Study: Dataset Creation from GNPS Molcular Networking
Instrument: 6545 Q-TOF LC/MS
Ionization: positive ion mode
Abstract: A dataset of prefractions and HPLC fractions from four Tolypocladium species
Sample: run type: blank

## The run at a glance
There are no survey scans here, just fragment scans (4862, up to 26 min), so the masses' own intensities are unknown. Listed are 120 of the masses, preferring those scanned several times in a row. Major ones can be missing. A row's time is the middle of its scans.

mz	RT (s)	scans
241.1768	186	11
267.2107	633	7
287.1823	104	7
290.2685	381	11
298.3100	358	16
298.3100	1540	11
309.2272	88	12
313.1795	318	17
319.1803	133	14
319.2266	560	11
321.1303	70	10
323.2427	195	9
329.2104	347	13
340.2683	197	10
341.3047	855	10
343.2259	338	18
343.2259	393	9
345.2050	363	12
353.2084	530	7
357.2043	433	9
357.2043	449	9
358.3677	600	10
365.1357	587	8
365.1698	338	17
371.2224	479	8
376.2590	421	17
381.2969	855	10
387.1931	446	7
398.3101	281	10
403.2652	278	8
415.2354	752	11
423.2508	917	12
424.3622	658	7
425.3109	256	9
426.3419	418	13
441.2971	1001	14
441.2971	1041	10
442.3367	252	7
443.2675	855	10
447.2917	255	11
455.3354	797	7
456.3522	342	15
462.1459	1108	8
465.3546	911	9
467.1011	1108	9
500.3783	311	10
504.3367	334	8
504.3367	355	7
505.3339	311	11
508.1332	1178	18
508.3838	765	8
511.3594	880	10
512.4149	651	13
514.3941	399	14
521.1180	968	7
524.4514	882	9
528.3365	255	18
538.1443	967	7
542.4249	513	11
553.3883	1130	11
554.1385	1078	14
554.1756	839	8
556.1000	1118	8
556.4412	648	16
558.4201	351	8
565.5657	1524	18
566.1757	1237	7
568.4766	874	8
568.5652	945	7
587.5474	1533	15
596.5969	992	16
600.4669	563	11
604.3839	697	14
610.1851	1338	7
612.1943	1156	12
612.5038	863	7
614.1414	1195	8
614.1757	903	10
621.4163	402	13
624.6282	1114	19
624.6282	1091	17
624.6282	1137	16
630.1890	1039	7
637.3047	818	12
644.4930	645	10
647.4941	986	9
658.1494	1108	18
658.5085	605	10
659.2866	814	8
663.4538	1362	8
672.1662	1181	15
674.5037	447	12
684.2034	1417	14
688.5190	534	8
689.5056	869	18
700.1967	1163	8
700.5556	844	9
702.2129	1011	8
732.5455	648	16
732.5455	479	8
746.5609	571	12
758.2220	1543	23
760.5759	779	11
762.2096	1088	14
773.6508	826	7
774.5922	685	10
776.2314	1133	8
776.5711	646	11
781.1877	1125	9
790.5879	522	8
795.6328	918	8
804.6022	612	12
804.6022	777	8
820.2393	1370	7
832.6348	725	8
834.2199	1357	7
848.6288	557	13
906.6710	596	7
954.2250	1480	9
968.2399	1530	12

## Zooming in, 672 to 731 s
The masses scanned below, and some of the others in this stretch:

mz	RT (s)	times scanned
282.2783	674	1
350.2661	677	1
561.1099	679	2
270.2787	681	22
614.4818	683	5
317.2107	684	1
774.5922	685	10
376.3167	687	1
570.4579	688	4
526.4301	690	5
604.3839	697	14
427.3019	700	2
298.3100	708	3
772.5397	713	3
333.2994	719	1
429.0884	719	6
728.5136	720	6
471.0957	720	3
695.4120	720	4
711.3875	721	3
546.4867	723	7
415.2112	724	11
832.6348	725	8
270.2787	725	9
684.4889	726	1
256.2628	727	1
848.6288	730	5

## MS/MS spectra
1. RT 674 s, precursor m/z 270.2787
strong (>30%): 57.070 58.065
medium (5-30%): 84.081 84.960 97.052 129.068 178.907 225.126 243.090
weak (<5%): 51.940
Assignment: Composition C17H36NO+; not identified further. Estimated probability 0.95.
Candidates for C17H35NO [M+H]+, with the chance of each:
3-tetradecyl-1,3-oxazolidine, CCCCCCCCCCCCCCN1CCOC1 12%
other 88%
Fragment ions:
57.070 C4H9+
58.065 C3H8N+
84.081 C5H10N+

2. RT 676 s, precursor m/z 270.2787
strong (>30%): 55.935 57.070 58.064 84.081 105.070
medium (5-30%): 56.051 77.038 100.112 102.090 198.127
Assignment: Composition C17H36NO+; not identified further. Estimated probability 0.99.
Fragment ions:
57.070 C4H9+
58.064 C3H8N+
84.081 C5H10N+
100.112 C6H14N+

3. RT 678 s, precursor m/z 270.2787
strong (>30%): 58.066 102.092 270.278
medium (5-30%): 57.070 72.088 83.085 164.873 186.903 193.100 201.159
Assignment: Ion formula probably C17H36NO+.

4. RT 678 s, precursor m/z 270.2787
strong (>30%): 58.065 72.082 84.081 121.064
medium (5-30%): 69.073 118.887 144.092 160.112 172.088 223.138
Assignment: Composition C17H36NO+; not identified further. Estimated probability 0.95.
Candidates, with the chance of each:
dodecyl-[(E)-3-hydroxyprop-1-enyl]-dimethylazanium, CCCCCCCCCCCC[N+](C)(C)C=CCO as [M]+ 11%
3-(4-nonylpiperidin-1-yl)propan-1-ol, CCCCCCCCCC1CCN(CCCO)CC1 as [M+H]+ 4%
3-(3-nonylpiperidin-1-yl)propan-1-ol, CCCCCCCCCC1CCCN(CCCO)C1 as [M+H]+ 4%
other 81%
Fragment ions:
58.065 C3H8N+
72.082 C4H10N+
84.081 C5H10N+

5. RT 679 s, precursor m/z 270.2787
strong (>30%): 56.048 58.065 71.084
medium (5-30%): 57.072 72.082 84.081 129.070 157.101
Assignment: Composition C17H36NO+; not identified further. Estimated probability 1.00.
Fragment ions:
56.048 C3H6N+
58.065 C3H8N+
84.081 C5H10N+

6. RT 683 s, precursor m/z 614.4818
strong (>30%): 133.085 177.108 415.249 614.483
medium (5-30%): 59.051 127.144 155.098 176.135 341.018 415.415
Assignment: Likely formula C31H64O10 ([M+NH4]+, ion C31H68NO10+). Much of the strong signal is not assigned to this ion.

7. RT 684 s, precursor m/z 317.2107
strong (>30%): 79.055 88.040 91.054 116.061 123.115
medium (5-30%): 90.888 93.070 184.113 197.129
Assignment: Ion formula probably C20H29O3+. Estimated probability 0.73.
Candidates for C20H28O3 [M+H]+, with the chance of each:
Cinerin i, CC=CCC1=C(C)C(OC(=O)C2C(C=C(C)C)C2(C)C)CC1=O 39%
other 61%
Fragment ions:
79.055 C6H7+
91.054 C7H7+
93.070 C7H9+
116.061 C9H8+•

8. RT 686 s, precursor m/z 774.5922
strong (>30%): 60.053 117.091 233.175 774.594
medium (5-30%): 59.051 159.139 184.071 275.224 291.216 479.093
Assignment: By mass alone: 159.139 C9H19O2+, 117.091 C6H13O2+. No confident formula. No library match.

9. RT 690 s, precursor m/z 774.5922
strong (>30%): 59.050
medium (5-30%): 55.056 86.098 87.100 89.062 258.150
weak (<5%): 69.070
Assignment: Ion formula probably C39H84NO13+.

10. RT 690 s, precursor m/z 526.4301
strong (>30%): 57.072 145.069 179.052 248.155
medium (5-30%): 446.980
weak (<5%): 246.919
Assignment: Ion formula probably C27H60NO8+. This scan alone may not settle the call. Much of the strong signal is not assigned to this ion.

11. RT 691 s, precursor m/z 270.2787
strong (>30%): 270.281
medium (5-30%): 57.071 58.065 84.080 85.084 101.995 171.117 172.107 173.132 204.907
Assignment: By mass alone: 84.080 C5H10N+, 58.065 C3H8N+. No confident formula. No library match.

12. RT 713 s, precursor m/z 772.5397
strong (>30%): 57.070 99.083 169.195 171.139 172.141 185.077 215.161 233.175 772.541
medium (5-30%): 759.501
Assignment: By mass alone: 169.195 C12H25+, 57.070 C4H9+. No confident formula. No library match.

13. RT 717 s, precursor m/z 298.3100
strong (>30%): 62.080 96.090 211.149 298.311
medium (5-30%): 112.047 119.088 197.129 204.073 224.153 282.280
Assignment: Ion formula probably C19H40NO+. Much of the strong signal is not assigned to this ion.

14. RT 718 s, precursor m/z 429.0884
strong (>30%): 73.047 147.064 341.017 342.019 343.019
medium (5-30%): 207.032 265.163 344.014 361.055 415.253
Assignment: Likely siloxane background ion. Estimated probability 0.95.

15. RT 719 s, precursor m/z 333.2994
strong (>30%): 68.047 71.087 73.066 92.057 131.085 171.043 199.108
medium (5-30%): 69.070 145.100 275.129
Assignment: Ion formula probably C19H41O4+.

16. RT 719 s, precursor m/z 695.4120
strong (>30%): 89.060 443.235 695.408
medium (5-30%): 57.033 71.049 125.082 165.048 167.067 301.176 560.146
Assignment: By mass alone: 125.082 C5H9N4+, 89.060 C4H9O2+, 57.033 C3H5O+. No confident formula. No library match.

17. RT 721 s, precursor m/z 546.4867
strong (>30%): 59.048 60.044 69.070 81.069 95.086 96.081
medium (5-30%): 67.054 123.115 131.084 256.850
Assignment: By mass alone: 96.081 C6H10N+, 95.086 C7H11+, 69.070 C5H9+, 67.054 C5H7+, 60.044 C2H6NO+. No confident formula. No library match.

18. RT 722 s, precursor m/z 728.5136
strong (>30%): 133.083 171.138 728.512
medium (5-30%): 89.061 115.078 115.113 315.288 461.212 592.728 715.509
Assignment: Likely formula C36H70O13 ([M+NH4]+, ion C36H74NO13+). This scan alone may not settle the call. Estimated probability 0.91.
Candidates for C36H70O13 [M+NH4]+, with the chance of each:
CCCCCCCC(=O)OCCOCCOCCOCCOCCOCCOCCOCCOCCOCCOC(=O)CCCCCCC 40%
CCCCCCCC(=O)OCCOCCOCCOCCOCCOCCOCCOCCOCCOCCOC(=O)C(CC)CCCC 13%
CCCCC(CC)C(=O)OCCOCCOCCOCCOCCOCCOCCOCCOCCOCCOC(=O)C(CC)CCCC 4%
other 43%
Fragment ions:
171.138 C10H19O2+
315.288 C19H39O3+
728.512 precursor

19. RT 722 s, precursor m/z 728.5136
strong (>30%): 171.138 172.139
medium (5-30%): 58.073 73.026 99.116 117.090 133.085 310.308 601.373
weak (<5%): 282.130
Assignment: Tentatively CCCCCCCC(=O)OCCOCCOCCOCCOCCOCCOCCOCCOCCOCCOC(=O)CCCCCCC or a related isomer (C36H70O13, [M+NH4]+). Estimated probability 0.52.
Candidates for C36H70O13 [M+NH4]+, with the chance of each:
CCCCCCCC(=O)OCCOCCOCCOCCOCCOCCOCCOCCOCCOCCOC(=O)CCCCCCC 45%
CCCCCCCC(=O)OCCOCCOCCOCCOCCOCCOCCOCCOCCOCCOC(=O)C(CC)CCCC 15%
CCCCC(CC)C(=O)OCCOCCOCCOCCOCCOCCOCCOCCOCCOCCOC(=O)C(CC)CCCC 4%
other 36%
Fragment ions:
99.116 C7H15+
117.090 C6H13O2+
133.085 C6H13O3+
171.138 C10H19O2+

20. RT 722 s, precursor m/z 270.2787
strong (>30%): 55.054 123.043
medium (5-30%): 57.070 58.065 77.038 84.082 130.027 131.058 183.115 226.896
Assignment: Ion formula probably C17H36NO+.

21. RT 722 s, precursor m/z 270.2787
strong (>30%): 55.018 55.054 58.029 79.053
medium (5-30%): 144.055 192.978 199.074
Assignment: Ion formula probably C17H36NO+. Estimated probability 0.59.
Fragment ions:
55.018 C3H3O+
55.054 C4H7+
58.029 C2H4NO+
79.053 C6H7+

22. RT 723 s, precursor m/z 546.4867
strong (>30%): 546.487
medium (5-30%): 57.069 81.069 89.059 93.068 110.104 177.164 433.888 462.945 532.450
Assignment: Ion formula probably C35H64NO3+. This scan alone may not settle the call. Estimated probability 0.77.
Fragment ions:
57.069 C4H9+
81.069 C6H9+
177.164 C13H21+
546.487 precursor

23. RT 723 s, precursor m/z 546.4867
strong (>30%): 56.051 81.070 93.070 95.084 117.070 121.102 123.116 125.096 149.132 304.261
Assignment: Ion formula probably C35H64NO3+. This scan alone may not settle the call. Estimated probability 0.74.
Fragment ions:
81.070 C6H9+
93.070 C7H9+
95.084 C7H11+
117.070 C9H9+
123.116 C9H15+
125.096 C8H13O+
149.132 C11H17+
304.261 C20H34NO+

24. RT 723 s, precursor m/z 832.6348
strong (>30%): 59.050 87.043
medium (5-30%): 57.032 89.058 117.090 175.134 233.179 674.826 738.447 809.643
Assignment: By mass alone: 87.043 C4H7O2+, 59.050 C3H7O+. No confident formula. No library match.

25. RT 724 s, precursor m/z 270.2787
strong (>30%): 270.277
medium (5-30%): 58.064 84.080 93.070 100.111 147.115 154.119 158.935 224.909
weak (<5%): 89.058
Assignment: By mass alone: 84.080 C5H10N+, 58.064 C3H8N+. No confident formula. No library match.

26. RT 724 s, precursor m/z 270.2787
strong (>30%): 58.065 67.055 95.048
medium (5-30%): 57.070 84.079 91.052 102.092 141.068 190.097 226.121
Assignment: Ion formula probably C17H36NO+. Estimated probability 0.89.
Fragment ions:
57.070 C4H9+
58.065 C3H8N+
67.055 C5H7+
102.092 C5H12NO+

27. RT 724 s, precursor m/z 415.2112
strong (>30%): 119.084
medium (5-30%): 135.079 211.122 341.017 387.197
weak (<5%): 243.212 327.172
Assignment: Ion formula probably C24H31O6+.

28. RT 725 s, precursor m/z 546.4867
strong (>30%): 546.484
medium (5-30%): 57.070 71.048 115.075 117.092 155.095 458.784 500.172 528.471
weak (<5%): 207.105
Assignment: Ion formula probably C35H64NO3+. This scan alone may not settle the call.

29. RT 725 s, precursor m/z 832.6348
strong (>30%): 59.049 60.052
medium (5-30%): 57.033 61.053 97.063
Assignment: By mass alone: 59.049 C3H7O+, 57.033 C3H5O+. No confident formula. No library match.

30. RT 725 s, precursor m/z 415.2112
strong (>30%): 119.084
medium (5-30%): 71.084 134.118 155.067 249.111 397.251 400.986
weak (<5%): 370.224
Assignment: Ion formula probably C24H31O6+.

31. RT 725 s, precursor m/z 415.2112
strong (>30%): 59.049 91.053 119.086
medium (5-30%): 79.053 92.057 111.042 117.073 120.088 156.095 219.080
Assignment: Ion formula probably C24H31O6+. Estimated probability 0.73.
Candidates, with the chance of each:
CCc1ccc(C2OC3COC(c4ccc(CC)cc4)OC3C(C(O)CO)O2)cc1 as [M+H]+ 11%
Schizandrin, COc1cc2c(c(OC)c1OC)-c1c(cc(OC)c(OC)c1OC)CC(C)(O)C(C)C2 as [M+H-H2O]+ 5%
other 84%
Fragment ions:
59.049 C3H7O+
91.053 C7H7+
119.086 C9H11+
219.080 C16H11O+

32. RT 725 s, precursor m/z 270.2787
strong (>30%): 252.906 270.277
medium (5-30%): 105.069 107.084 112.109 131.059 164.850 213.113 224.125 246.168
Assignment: Ion formula probably C17H36NO+. This scan alone may not settle the call. Much of the strong signal is not assigned to this ion.

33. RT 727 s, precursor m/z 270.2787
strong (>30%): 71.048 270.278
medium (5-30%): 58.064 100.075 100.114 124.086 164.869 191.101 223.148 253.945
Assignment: Ion formula probably C17H36NO+.

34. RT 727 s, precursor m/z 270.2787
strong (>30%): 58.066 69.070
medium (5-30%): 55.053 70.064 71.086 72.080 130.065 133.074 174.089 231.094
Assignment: Ion formula probably C17H36NO+. Estimated probability 0.87.
Fragment ions:
58.066 C3H8N+
69.070 C5H9+
71.086 C5H11+
72.080 C4H10N+

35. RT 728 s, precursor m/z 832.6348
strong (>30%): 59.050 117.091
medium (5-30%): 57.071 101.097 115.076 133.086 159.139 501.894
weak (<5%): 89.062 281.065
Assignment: By mass alone: 159.139 C9H19O2+, 115.076 C6H11O2+, 59.050 C3H7O+, 57.071 C4H9+. No confident formula. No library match.

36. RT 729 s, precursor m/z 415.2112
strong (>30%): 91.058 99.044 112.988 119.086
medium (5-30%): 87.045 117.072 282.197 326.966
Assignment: Ion formula probably C24H31O6+. Estimated probability 0.81.
Candidates, with the chance of each:
Schizandrin, COc1cc2c(c(OC)c1OC)-c1c(cc(OC)c(OC)c1OC)CC(C)(O)C(C)C2 as [M+H-H2O]+ 29%
Dimethyldibenzylidene sorbitol, Cc1ccc(C2OC3COC(c4ccc(C)c(C)c4)OC3C(C(O)CO)O2)cc1C as [M+H]+ 10%
CCc1ccc(C2OC3COC(c4ccc(CC)cc4)OC3C(C(O)CO)O2)cc1 as [M+H]+ 4%
other 57%
Fragment ions:
87.045 C4H7O2+
99.044 C5H7O2+
119.086 C9H11+
282.197 C20H26O+•

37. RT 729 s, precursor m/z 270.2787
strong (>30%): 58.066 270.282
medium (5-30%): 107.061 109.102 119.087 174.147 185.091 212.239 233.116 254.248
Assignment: By mass alone: 58.066 C3H8N+. No confident formula. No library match.

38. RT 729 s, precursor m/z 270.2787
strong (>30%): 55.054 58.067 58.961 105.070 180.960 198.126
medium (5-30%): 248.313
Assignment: Ion formula probably C17H36NO+. This scan alone may not settle the call. Much of the strong signal is not assigned to this ion.

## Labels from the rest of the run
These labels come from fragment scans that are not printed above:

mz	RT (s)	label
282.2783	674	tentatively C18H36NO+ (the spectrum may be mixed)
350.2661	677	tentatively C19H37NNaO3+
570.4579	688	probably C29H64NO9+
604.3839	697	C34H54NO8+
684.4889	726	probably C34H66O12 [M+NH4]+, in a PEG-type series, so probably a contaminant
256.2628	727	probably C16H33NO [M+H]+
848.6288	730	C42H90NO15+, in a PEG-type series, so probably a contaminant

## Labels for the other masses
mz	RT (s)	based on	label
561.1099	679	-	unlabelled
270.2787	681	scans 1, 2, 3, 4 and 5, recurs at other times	C17H36NO+ (perhaps background, or a peak's tail)
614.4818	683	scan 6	probably C31H64O10 [M+NH4]+ (the spectrum may be mixed)
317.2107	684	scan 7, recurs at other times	tentatively C20H29O3+ (perhaps background, or a peak's tail)
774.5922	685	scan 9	tentatively C39H84NO13+
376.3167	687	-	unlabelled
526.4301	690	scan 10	tentatively C27H60NO8+ (the spectrum may be mixed)
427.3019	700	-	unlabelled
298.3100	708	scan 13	tentatively C19H40NO+ (the spectrum may be mixed)
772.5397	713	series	likely an ethoxylated polymer, one of a series with steps of C2H4O
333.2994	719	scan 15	tentatively C19H41O4+
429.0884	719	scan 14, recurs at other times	probably a siloxane background ion (perhaps background, or a peak's tail)
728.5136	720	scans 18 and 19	tentatively CCCCCCCC(=O)OCCOCCOCCOCCOCCOCCOCCOCCOCCOCCOC(=O)CCCCCCC or an isomer, C36H70O13 [M+NH4]+, usually a lab contaminant
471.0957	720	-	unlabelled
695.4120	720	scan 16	unlabelled
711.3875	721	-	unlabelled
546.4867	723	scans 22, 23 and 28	tentatively C35H64NO3+
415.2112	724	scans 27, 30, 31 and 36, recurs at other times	tentatively C24H31O6+ (perhaps background, or a peak's tail)
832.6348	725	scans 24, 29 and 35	unlabelled
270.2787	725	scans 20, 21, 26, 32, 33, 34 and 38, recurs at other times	tentatively C17H36NO+ (perhaps background, or a peak's tail)